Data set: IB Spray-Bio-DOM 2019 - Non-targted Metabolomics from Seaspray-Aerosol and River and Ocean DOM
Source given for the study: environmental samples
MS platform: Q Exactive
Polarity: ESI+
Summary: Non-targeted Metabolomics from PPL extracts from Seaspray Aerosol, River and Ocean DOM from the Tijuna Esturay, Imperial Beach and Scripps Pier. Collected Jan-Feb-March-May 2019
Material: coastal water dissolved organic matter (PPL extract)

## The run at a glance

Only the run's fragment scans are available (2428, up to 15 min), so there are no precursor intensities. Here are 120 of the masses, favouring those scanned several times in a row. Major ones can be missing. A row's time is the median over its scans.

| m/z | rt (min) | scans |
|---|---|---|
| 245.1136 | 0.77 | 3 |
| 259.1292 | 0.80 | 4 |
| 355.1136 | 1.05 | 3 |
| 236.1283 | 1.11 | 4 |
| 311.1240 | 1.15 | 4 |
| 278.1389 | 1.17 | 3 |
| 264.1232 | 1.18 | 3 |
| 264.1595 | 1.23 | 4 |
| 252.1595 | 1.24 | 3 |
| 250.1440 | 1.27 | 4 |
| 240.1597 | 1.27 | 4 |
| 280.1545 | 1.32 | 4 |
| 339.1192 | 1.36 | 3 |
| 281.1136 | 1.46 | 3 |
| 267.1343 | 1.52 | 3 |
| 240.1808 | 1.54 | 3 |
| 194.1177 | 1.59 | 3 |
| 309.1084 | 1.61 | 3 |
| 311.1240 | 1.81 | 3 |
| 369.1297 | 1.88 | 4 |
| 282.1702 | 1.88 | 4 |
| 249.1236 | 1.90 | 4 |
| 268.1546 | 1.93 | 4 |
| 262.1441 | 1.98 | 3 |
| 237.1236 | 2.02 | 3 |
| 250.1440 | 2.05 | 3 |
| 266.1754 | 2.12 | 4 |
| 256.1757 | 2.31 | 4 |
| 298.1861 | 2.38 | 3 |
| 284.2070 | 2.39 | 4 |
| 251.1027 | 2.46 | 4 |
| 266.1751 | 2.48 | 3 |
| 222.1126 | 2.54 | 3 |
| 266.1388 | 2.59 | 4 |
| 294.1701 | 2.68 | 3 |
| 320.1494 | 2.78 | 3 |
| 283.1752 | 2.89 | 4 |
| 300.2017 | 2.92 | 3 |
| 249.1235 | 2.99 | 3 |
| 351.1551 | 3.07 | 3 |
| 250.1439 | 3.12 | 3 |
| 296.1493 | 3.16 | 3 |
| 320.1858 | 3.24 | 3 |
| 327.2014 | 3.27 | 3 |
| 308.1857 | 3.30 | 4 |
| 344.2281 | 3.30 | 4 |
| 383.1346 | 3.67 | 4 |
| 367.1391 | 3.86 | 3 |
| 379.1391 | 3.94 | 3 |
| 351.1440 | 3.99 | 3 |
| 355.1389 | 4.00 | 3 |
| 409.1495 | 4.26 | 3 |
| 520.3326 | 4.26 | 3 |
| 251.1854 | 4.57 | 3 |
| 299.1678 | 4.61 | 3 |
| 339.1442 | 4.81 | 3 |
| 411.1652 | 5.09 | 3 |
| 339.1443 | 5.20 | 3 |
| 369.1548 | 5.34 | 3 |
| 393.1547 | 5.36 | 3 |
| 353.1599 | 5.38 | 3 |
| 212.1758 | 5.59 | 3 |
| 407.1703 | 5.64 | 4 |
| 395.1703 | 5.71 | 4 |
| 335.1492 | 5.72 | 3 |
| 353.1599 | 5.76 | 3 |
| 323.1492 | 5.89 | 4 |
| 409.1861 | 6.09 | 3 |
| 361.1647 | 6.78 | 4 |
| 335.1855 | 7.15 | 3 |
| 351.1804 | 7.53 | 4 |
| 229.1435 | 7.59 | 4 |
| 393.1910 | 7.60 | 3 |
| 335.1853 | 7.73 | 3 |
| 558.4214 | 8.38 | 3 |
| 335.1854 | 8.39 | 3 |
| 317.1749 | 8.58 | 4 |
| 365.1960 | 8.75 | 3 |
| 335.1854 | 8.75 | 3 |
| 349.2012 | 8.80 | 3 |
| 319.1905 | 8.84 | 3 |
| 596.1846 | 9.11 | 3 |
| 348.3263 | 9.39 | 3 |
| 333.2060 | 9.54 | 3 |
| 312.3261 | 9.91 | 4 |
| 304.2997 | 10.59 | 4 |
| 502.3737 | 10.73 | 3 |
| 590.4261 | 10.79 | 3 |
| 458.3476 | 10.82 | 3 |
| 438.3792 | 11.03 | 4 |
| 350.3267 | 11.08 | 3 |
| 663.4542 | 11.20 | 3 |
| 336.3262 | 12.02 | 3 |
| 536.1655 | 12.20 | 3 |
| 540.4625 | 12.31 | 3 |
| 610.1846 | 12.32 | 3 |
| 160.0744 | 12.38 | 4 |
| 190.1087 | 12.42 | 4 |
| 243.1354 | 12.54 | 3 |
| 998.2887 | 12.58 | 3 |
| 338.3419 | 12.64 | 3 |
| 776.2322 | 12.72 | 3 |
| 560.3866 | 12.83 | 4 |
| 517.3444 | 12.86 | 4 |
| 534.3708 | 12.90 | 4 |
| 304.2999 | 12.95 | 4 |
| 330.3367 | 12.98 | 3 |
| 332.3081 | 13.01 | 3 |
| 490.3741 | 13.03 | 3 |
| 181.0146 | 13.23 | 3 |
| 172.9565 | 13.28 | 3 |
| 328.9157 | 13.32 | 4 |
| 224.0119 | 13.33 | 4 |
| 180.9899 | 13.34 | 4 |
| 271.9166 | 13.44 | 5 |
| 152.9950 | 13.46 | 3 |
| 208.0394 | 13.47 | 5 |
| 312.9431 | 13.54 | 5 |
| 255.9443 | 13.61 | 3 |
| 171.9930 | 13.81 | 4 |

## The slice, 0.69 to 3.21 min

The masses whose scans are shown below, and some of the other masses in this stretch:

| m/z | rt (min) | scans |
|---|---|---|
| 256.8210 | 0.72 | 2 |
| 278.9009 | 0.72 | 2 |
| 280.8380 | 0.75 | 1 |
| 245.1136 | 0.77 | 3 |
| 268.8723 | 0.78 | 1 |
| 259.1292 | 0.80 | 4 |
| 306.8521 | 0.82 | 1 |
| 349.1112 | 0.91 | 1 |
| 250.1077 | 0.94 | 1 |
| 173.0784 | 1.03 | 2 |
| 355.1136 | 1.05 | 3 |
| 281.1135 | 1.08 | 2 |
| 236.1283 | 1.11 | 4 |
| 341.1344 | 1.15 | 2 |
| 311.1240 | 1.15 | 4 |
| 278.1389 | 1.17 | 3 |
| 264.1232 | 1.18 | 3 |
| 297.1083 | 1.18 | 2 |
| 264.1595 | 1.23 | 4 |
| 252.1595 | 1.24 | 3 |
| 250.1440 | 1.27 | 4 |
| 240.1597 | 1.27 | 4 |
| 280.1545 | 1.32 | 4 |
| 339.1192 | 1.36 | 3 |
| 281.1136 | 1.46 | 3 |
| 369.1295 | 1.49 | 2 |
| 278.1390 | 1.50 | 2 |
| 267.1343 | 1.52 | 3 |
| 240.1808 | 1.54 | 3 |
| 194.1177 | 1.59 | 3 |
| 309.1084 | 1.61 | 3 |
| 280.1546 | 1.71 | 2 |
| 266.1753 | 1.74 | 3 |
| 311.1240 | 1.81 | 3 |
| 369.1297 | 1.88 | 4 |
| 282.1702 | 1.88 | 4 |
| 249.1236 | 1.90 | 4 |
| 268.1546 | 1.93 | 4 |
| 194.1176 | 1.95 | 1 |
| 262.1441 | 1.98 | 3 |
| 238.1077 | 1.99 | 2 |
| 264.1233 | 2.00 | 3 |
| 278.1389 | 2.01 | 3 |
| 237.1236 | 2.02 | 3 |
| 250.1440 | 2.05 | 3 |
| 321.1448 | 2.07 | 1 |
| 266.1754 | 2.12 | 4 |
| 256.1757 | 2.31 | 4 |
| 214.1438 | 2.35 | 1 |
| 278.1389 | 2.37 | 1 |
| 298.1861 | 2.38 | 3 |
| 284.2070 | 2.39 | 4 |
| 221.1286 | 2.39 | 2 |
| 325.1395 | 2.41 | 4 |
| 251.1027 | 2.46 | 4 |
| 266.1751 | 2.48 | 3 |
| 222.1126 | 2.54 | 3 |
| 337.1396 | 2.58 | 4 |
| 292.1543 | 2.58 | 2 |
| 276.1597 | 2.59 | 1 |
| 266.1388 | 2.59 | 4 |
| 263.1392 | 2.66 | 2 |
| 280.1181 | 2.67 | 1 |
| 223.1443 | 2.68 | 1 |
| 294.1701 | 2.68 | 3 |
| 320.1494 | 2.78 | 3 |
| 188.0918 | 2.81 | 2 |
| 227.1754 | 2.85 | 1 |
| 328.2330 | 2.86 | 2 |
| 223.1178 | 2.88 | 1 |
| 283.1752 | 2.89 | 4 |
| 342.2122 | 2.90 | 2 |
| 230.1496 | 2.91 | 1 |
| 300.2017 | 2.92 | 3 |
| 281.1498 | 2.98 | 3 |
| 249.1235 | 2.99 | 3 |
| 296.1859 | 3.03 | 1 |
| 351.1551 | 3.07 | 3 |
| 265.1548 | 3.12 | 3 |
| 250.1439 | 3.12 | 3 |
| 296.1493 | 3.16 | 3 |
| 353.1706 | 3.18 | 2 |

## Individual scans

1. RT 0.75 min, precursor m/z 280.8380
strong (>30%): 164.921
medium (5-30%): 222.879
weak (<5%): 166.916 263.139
Likely inorganic or metal-containing ion.

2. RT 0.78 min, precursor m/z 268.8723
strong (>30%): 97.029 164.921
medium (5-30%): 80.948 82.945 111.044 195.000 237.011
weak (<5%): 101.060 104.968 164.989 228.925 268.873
Likely inorganic or metal-containing ion.

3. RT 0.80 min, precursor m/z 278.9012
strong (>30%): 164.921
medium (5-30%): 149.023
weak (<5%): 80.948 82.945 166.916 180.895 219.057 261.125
Likely inorganic or metal-containing ion.

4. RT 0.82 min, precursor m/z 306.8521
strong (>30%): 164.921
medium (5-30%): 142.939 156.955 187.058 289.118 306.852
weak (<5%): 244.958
Likely inorganic or metal-containing ion.

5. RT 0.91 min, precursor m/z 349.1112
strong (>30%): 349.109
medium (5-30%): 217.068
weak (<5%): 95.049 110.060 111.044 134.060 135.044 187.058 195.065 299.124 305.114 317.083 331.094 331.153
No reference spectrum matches. Formula: undetermined. Neutral losses: C5H8O4 to 217.068, C6H10O5 to 187.058. Low-mass fragments fit 111.044 C6H7O2+, 110.060 C6H8NO+, 95.049 C6H7O+.

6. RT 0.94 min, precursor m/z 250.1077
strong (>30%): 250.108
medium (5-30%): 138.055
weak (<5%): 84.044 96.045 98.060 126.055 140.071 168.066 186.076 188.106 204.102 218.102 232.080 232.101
C13H16NO4+; most likely C13H15NO4 as [M+H]+. No structure assigned.
Annotated peaks:
- 84.044 = C4H6NO+ (loss of C9H10O3)
- 96.045 = C5H6NO+ (loss of C8H10O3)
- 98.060 = C5H8NO+ (loss of C8H8O3)
- 126.055 = C6H8NO2+ (loss of C7H8O2)
- 138.055 = C7H8NO2+ (loss of C6H8O2)
- 140.071 = C7H10NO2+ (loss of C6H6O2)
- 168.066 = C8H10NO3+ (loss of C5H6O)
- 186.076 = C8H12NO4+ (loss of C5H4)
- 188.106 = C12H14NO+ (loss of CH2O3)
- 204.102 = C12H14NO2+ (loss of CH2O2)
- 250.108 = C13H16NO4+ (precursor)

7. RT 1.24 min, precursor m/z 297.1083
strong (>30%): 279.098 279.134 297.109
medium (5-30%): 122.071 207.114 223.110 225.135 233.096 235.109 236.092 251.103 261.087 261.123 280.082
Ion formula probably C13H17N2O6+. This spectrum alone may not be enough to confirm it.

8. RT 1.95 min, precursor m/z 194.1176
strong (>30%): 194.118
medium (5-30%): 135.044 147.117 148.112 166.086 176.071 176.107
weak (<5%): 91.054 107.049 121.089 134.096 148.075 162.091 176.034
C11H16NO2+; most likely C11H15NO2 as [M+H]+. No structure assigned.
Annotated peaks:
- 91.054 = C7H7+ (loss of C4H9NO2)
- 107.049 = C7H7O+ (loss of C4H9NO)
- 121.089 = C8H11N+•
- 134.096 = C9H12N+ (loss of C2H4O2)
- 135.044 = C8H7O2+ (loss of C3H9N)
- 148.075 = C9H10NO+ (loss of C2H6O)
- 148.112 = C10H14N+ (loss of CH2O2)
- 162.091 = C10H12NO+ (loss of CH4O)
- 166.086 = C9H12NO2+ (loss of C2H4)
- 176.107 = C11H14NO+ (loss of H2O)
- 194.118 = C11H16NO2+ (precursor)
Chance of each structure for C11H15NO2 [M+H]+:
- 2-phenyl-2-(propylamino)acetic acid, CCCNC(C(=O)O)c1ccccc1 (0.13)
- 2-phenyl-2-(trimethylazaniumyl)acetate, C[N+](C)(C)C(C(=O)[O-])c1ccccc1 (0.07)
- not listed (0.80)

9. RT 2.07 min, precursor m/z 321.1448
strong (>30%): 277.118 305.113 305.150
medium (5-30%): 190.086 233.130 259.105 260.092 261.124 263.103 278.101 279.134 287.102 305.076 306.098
Ion formula probably C16H21N2O5+. This scan alone may not settle the call.
Annotated peaks:
- 190.086 = C11H12NO2+ (loss of C5H9NO3)
- 260.092 = C14H14NO4+ (loss of C2H7NO)
- 261.124 = C14H17N2O3+ (loss of C2H4O2)
- 263.103 = C13H15N2O4+ (loss of C3H6O)
- 277.118 = C14H17N2O4+ (loss of C2H4O)
- 279.134 = C14H19N2O4+ (loss of C2H2O)
- 287.102 = C15H15N2O4+
- 305.113 = C15H17N2O5+ (loss of CH4)

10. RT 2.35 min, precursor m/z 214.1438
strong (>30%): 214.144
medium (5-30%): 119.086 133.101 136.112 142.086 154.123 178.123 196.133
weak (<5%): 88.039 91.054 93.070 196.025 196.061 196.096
Composition C11H20NO3+; not identified further.
Annotated peaks:
- 88.039 = C3H6NO2+ (loss of C8H14O)
- 91.054 = C7H7+
- 93.070 = C7H9+ (loss of C4H11NO3)
- 119.086 = C9H11+
- 133.101 = C10H13+
- 136.112 = C9H14N+ (loss of C2H6O3)
- 142.086 = C7H12NO2+ (loss of C4H8O)
- 154.123 = C9H16NO+ (loss of C2H4O2)
- 178.123 = C11H16NO+ (loss of 2 H2O)
- 196.133 = C11H18NO2+ (loss of H2O)
- 214.144 = C11H20NO3+ (precursor)

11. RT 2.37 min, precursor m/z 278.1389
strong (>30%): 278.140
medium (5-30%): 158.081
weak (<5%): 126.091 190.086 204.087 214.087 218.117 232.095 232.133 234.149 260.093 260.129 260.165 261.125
Composition C15H20NO4+; not identified further.
Annotated peaks:
- 126.091 = C7H12NO+ (loss of C8H8O3)
- 158.081 = C7H12NO3+ (loss of C8H8O)
- 190.086 = C11H12NO2+ (loss of C4H8O2)
- 214.087 = C13H12NO2+
- 218.117 = C13H16NO2+ (loss of C2H4O2)
- 232.133 = C14H18NO2+ (loss of CH2O2)
- 234.149 = C14H20NO2+ (loss of CO2)
- 260.129 = C15H18NO3+ (loss of H2O)
- 278.140 = C15H20NO4+ (precursor)

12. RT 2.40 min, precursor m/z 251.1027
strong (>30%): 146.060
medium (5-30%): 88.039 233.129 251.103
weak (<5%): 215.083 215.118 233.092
C12H15N2O4+; most likely C12H14N2O4 as [M+H]+. No structure assigned.
Annotated peaks:
- 88.039 = C3H6NO2+ (loss of C9H9NO2)
- 146.060 = C9H8NO+ (loss of C3H7NO3)
- 251.103 = C12H15N2O4+ (precursor)
Chance of each structure for C12H14N2O4 [M+H]+:
- COC(=O)C(N)CC1(O)C(=O)Nc2ccccc21 (in silico) (0.10)
- not listed (0.90)

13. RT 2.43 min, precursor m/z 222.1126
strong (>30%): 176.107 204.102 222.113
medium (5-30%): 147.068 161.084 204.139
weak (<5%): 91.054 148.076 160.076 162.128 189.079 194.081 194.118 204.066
C12H16NO3+; most likely C12H15NO3 as [M+H]+. No structure assigned.
Annotated peaks:
- 147.068 = C9H9NO+•
- 148.076 = C9H10NO+ (loss of C3H6O2)
- 176.107 = C11H14NO+ (loss of CH2O2)
- 204.102 = C12H14NO2+ (loss of H2O)
- 222.113 = C12H16NO3+ (precursor)

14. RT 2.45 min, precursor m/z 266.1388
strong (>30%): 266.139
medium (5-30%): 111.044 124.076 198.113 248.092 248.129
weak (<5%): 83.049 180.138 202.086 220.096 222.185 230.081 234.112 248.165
Composition C14H20NO4+; not identified further.
Annotated peaks:
- 83.049 = C5H7O+ (loss of C9H13NO3)
- 111.044 = C6H7O2+ (loss of C8H13NO2)
- 124.076 = C7H10NO+ (loss of C7H10O3)
- 180.138 = C11H18NO+ (loss of C3H2O3)
- 198.113 = C10H16NO3+ (loss of C4H4O)
- 202.086 = C12H12NO2+
- 234.112 = C13H16NO3+ (loss of CH4O)
- 248.129 = C14H18NO3+ (loss of H2O)
- 266.139 = C14H20NO4+ (precursor)

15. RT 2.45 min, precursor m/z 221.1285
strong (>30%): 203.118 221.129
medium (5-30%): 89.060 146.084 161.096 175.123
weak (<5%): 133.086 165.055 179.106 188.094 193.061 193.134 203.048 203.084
Composition C12H17N2O2+; not identified further.
Annotated peaks:
- 146.084 = C9H10N2+•
- 161.096 = C11H13O+ (loss of CH4N2O)
- 175.123 = C11H15N2+ (loss of CH2O2)
- 179.106 = C11H15O2+ (loss of CH2N2)
- 193.134 = C11H17N2O+ (loss of CO)
- 203.118 = C12H15N2O+ (loss of H2O)
- 221.129 = C12H17N2O2+ (precursor)

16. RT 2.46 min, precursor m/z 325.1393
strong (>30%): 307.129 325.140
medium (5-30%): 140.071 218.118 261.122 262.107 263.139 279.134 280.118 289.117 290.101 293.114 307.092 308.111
Composition C15H21N2O6+; not identified further.
Annotated peaks:
- 140.071 = C7H10NO2+ (loss of C8H11NO4)
- 218.118 = C13H16NO2+ (loss of C2H5NO4)
- 262.107 = C14H16NO4+ (loss of CH5NO2)
- 263.139 = C14H19N2O3+ (loss of CH2O3)
- 279.134 = C14H19N2O4+ (loss of CH2O2)
- 280.118 = C14H18NO5+ (loss of CH3NO)
- 293.114 = C14H17N2O5+ (loss of CH4O)
- 307.129 = C15H19N2O5+ (loss of H2O)
- 325.140 = C15H21N2O6+ (precursor)

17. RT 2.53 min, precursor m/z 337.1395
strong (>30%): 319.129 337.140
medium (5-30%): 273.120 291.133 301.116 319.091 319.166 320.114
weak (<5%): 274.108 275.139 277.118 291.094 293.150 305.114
C16H21N2O6+; most likely C16H20N2O6 as [M+H]+. No structure assigned.
Annotated peaks:
- 273.120 = C12H19NO6+•
- 274.108 = C15H16NO4+ (loss of CH5NO2)
- 275.139 = C15H19N2O3+ (loss of CH2O3)
- 277.118 = C14H17N2O4+ (loss of C2H4O2)
- 291.133 = C15H19N2O4+ (loss of CH2O2)
- 293.150 = C15H21N2O4+ (loss of CO2)
- 305.114 = C15H17N2O5+ (loss of CH4O)
- 319.129 = C16H19N2O5+ (loss of H2O)
- 320.114 = C16H18NO6+ (loss of NH3)
- 337.140 = C16H21N2O6+ (precursor)

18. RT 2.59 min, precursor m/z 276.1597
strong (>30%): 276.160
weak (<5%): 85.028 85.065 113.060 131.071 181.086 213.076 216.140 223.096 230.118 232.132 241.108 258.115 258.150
Composition C16H22NO3+; not identified further. This scan alone may not settle the call.
Annotated peaks:
- 85.028 = C4H5O2+ (loss of C12H17NO)
- 85.065 = C5H9O+ (loss of C11H13NO2)
- 113.060 = C6H9O2+ (loss of C10H13NO)
- 131.071 = C6H11O3+ (loss of C10H11N)
- 181.086 = C10H13O3+ (loss of C6H9N)
- 230.118 = C14H16NO2+ (loss of C2H6O)
- 258.150 = C16H20NO2+ (loss of H2O)
- 276.160 = C16H22NO3+ (precursor)

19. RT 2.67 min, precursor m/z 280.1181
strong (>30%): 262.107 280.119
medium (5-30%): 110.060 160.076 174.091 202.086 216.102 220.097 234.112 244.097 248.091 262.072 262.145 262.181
Composition C14H18NO5+; not identified further.
Annotated peaks:
- 110.060 = C6H8NO+ (loss of C8H10O4)
- 160.076 = C10H10NO+ (loss of C4H8O4)
- 174.091 = C11H12NO+ (loss of C3H6O4)
- 202.086 = C12H12NO2+ (loss of C2H6O3)
- 216.102 = C13H14NO2+ (loss of CH2O2 + H2O)
- 220.097 = C12H14NO3+ (loss of C2H4O2)
- 234.112 = C13H16NO3+ (loss of CH2O2)
- 244.097 = C14H14NO3+ (loss of 2 H2O)
- 262.107 = C14H16NO4+ (loss of H2O)
- 280.119 = C14H18NO5+ (precursor)

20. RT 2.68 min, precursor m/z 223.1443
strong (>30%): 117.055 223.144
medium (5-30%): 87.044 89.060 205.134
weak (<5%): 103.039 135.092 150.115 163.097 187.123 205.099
Ion formula probably C12H19N2O2+. Much of the strong signal is not assigned to this ion.

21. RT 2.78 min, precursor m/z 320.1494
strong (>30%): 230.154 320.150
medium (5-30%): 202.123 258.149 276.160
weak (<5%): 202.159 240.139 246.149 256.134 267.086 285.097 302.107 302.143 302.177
C17H22NO5+; most likely C17H21NO5 as [M+H]+. No structure assigned.
Annotated peaks:
- 202.123 = C13H16NO+ (loss of C4H6O4)
- 202.159 = C14H20N+ (loss of C3H2O5)
- 230.154 = C15H20NO+ (loss of C2H2O4)
- 240.139 = C16H18NO+ (loss of CH4O4)
- 246.149 = C15H20NO2+ (loss of C2H2O3)
- 256.134 = C16H18NO2+ (loss of CH2O2 + H2O)
- 258.149 = C16H20NO2+ (loss of CH2O3)
- 276.160 = C16H22NO3+ (loss of CO2)
- 320.150 = C17H22NO5+ (precursor)

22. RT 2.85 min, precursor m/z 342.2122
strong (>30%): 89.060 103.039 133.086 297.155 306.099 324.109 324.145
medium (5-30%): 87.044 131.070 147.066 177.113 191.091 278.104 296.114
C14H32NO8+; most likely C14H28O8 as [M+NH4]+. No structure assigned.
Annotated peaks:
- 87.044 = C4H7O2+
- 89.060 = C4H9O2+
- 103.039 = C4H7O3+
- 131.070 = C6H11O3+
- 133.086 = C6H13O3+
- 147.066 = C6H11O4+
- 177.113 = C8H17O4+ (loss of C6H15NO4)
- 297.155 = C12H25O8+ (loss of C2H7N)

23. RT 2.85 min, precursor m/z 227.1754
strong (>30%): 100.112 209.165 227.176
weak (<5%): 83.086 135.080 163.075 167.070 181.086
Composition C12H23N2O2+; not identified further.
Annotated peaks:
- 83.086 = C6H11+ (loss of C6H12N2O2)
- 100.112 = C6H14N+ (loss of C6H9NO2)
- 209.165 = C12H21N2O+ (loss of H2O)
- 227.176 = C12H23N2O2+ (precursor)

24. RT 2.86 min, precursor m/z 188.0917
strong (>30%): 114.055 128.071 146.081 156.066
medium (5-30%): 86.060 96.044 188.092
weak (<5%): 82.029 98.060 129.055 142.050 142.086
C8H14NO4+; most likely C8H13NO4 as [M+H]+. No structure assigned.
Annotated peaks:
- 82.029 = C4H4NO+ (loss of C4H10O3)
- 86.060 = C4H8NO+ (loss of C4H6O3)
- 96.044 = C5H6NO+ (loss of C3H8O3)
- 114.055 = C5H8NO2+ (loss of C3H6O2)
- 128.071 = C6H10NO2+ (loss of C2H4O2)
- 146.081 = C6H12NO3+ (loss of C2H2O)
- 156.066 = C7H10NO3+ (loss of CH4O)
- 188.092 = C8H14NO4+ (precursor)
Chance of each structure for C8H13NO4 [M+H]+:
- methyl (2S,4R)-1-acetyl-4-hydroxypyrrolidine-2-carboxylate, COC(=O)C1CC(O)CN1C(C)=O (0.09)
- methyl (Z)-2-acetamido-4-methoxybut-2-enoate, COCC=C(NC(C)=O)C(=O)OC (0.06)
- not listed (0.85)

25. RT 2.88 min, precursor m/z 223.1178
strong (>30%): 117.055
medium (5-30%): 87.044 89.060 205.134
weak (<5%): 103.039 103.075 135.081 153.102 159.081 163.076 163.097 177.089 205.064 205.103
C9H19O6+; most likely C9H18O6 as [M+H]+. No structure assigned.
Annotated peaks:
- 87.044 = C4H7O2+ (loss of C5H12O4)
- 89.060 = C4H9O2+ (loss of C5H10O4)
- 103.075 = C5H11O2+ (loss of C4H8O4)
- 117.055 = C5H9O3+ (loss of C4H10O3)

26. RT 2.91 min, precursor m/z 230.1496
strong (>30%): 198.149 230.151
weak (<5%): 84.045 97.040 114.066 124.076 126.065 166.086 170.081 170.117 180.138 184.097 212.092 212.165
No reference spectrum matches. Formula: undetermined. Low-mass fragments fit 170.117 C9H16NO2+, 114.066 C4H8N3O+.

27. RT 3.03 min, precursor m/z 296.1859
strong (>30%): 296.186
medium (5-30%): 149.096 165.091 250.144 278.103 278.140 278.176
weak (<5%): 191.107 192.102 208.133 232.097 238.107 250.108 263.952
Ion formula probably C16H26NO4+.
Annotated peaks:
- 149.096 = C10H13O+ (loss of C6H13NO3)
- 165.091 = C10H13O2+ (loss of C6H13NO2)
- 191.107 = C12H15O2+ (loss of C4H11NO2)
- 192.102 = C11H14NO2+ (loss of C5H12O2)
- 208.133 = C12H18NO2+ (loss of C4H8O2)
- 238.107 = C12H16NO4+ (loss of C4H10)
- 250.144 = C14H20NO3+ (loss of C2H6O)
- 278.176 = C16H24NO3+ (loss of H2O)
- 296.186 = C16H26NO4+ (precursor)

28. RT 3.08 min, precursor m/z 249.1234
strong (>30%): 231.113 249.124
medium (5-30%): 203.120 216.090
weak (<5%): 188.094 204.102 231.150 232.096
Composition C13H17N2O3+; not identified further.
Annotated peaks:
- 231.113 = C13H15N2O2+ (loss of H2O)
- 249.124 = C13H17N2O3+ (precursor)

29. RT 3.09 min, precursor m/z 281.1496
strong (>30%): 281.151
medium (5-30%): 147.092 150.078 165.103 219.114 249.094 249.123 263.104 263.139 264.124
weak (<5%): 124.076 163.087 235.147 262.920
Ion formula probably C14H21N2O4+.
Annotated peaks:
- 124.076 = C7H10NO+ (loss of C7H11NO3)
- 147.092 = C9H11N2+ (loss of C5H10O4)
- 163.087 = C9H11N2O+ (loss of C5H10O3)
- 165.103 = C9H13N2O+ (loss of C5H8O3)
- 249.123 = C13H17N2O3+ (loss of CH4O)
- 263.139 = C14H19N2O3+ (loss of H2O)
- 264.124 = C14H18NO4+ (loss of NH3)
- 281.151 = C14H21N2O4+ (precursor)

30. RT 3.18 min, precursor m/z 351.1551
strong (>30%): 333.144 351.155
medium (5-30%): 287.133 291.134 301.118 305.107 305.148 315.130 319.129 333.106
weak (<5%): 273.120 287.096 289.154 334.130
Ion formula probably C17H23N2O6+.
Annotated peaks:
- 273.120 = C12H19NO6+•
- 289.154 = C16H21N2O3+ (loss of CH2O3)
- 291.134 = C15H19N2O4+ (loss of C2H4O2)
- 301.118 = C16H17N2O4+
- 319.129 = C16H19N2O5+ (loss of CH4O)
- 333.144 = C17H21N2O5+ (loss of H2O)
- 351.155 = C17H23N2O6+ (precursor)

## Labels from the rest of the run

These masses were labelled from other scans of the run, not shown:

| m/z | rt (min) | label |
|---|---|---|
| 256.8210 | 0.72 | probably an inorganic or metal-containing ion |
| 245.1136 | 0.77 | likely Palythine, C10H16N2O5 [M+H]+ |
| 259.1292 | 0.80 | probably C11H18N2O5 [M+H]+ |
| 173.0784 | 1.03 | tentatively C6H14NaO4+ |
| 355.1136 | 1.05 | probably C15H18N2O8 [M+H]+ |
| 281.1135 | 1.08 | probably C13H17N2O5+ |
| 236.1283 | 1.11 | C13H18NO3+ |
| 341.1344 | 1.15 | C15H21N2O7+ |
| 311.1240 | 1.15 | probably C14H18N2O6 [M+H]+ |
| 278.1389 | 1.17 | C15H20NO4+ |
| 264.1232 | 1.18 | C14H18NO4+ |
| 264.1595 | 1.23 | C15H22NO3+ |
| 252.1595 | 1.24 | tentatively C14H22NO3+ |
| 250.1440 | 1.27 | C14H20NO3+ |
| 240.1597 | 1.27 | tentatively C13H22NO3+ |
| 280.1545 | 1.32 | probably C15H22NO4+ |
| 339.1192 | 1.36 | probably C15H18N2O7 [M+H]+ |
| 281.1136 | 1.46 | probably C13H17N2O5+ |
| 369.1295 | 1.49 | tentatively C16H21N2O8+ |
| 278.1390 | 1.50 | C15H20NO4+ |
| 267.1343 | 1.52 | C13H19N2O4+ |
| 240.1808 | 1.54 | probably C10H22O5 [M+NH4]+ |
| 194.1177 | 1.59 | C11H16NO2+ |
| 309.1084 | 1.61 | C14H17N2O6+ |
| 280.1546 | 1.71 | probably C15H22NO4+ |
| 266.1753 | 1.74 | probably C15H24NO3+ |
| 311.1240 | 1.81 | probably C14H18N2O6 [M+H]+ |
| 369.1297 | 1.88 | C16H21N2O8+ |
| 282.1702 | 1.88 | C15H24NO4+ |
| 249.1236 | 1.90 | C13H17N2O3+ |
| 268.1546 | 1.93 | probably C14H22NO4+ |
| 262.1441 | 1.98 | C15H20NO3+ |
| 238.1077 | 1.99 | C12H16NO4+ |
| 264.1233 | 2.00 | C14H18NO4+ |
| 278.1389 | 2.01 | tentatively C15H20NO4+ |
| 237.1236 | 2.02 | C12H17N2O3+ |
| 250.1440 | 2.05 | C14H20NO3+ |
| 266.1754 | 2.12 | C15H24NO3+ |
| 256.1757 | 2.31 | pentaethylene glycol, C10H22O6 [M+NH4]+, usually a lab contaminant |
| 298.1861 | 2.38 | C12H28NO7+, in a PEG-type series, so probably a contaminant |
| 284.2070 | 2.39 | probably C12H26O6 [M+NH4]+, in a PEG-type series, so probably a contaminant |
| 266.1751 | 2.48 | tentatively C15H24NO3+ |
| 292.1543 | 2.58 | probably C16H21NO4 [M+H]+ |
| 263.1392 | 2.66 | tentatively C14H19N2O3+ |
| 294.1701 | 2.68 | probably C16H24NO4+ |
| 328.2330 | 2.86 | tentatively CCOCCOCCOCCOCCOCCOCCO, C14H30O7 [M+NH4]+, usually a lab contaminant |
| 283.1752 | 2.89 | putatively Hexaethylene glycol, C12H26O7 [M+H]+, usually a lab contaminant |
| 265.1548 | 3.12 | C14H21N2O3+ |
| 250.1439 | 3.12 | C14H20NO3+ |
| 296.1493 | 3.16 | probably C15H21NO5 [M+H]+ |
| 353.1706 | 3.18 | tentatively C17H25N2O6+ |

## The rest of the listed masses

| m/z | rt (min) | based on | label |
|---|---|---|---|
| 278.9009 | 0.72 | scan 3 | probably an inorganic or metal-containing ion |
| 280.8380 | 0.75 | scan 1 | probably an inorganic or metal-containing ion |
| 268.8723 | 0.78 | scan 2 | probably an inorganic or metal-containing ion |
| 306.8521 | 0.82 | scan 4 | probably an inorganic or metal-containing ion |
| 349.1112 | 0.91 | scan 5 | unknown |
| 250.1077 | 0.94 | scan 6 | probably C13H15NO4 [M+H]+ |
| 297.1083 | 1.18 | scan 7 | tentatively C13H17N2O6+ |
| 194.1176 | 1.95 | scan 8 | probably C11H15NO2 [M+H]+ |
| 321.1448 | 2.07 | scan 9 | tentatively C16H21N2O5+ |
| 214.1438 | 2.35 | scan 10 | C11H20NO3+ |
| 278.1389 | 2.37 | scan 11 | C15H20NO4+ |
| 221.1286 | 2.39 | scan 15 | C12H17N2O2+ |
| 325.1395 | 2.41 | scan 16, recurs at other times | C15H21N2O6+ (perhaps background, or a peak's tail) |
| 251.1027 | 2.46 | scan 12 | probably C12H14N2O4 [M+H]+ |
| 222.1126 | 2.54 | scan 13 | probably C12H15NO3 [M+H]+ |
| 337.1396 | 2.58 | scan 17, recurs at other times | probably C16H20N2O6 [M+H]+ (perhaps background, or a peak's tail) |
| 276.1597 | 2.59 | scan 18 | probably C16H22NO3+ |
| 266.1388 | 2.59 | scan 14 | C14H20NO4+ |
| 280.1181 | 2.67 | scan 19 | C14H18NO5+ |
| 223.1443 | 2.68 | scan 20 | tentatively C12H19N2O2+ (the spectrum may be mixed) |
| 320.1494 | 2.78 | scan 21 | probably C17H21NO5 [M+H]+ |
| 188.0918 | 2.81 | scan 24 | probably C8H13NO4 [M+H]+ |
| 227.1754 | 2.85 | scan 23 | C12H23N2O2+ |
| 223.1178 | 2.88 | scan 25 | probably C9H18O6 [M+H]+, in a PEG-type series, so probably a contaminant |
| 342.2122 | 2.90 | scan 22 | probably C14H28O8 [M+NH4]+, in a PEG-type series, so probably a contaminant |
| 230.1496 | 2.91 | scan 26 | unknown |
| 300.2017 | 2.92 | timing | probably [M+NH4]+ of the molecule that gives 283.1752 (putatively Hexaethylene glycol), usually a lab contaminant |
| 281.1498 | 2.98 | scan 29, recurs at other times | tentatively C14H21N2O4+ (perhaps background, or a peak's tail) |
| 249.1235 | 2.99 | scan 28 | C13H17N2O3+ |
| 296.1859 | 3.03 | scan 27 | tentatively C16H26NO4+ |
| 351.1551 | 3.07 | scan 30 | tentatively C17H23N2O6+ |

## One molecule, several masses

- At 2.89 min, 2 masses probably come from one molecule, putatively Hexaethylene glycol (C12H26O7), usually a lab contaminant: 283.1752 [M+H]+ and 300.2017 [M+NH4]+.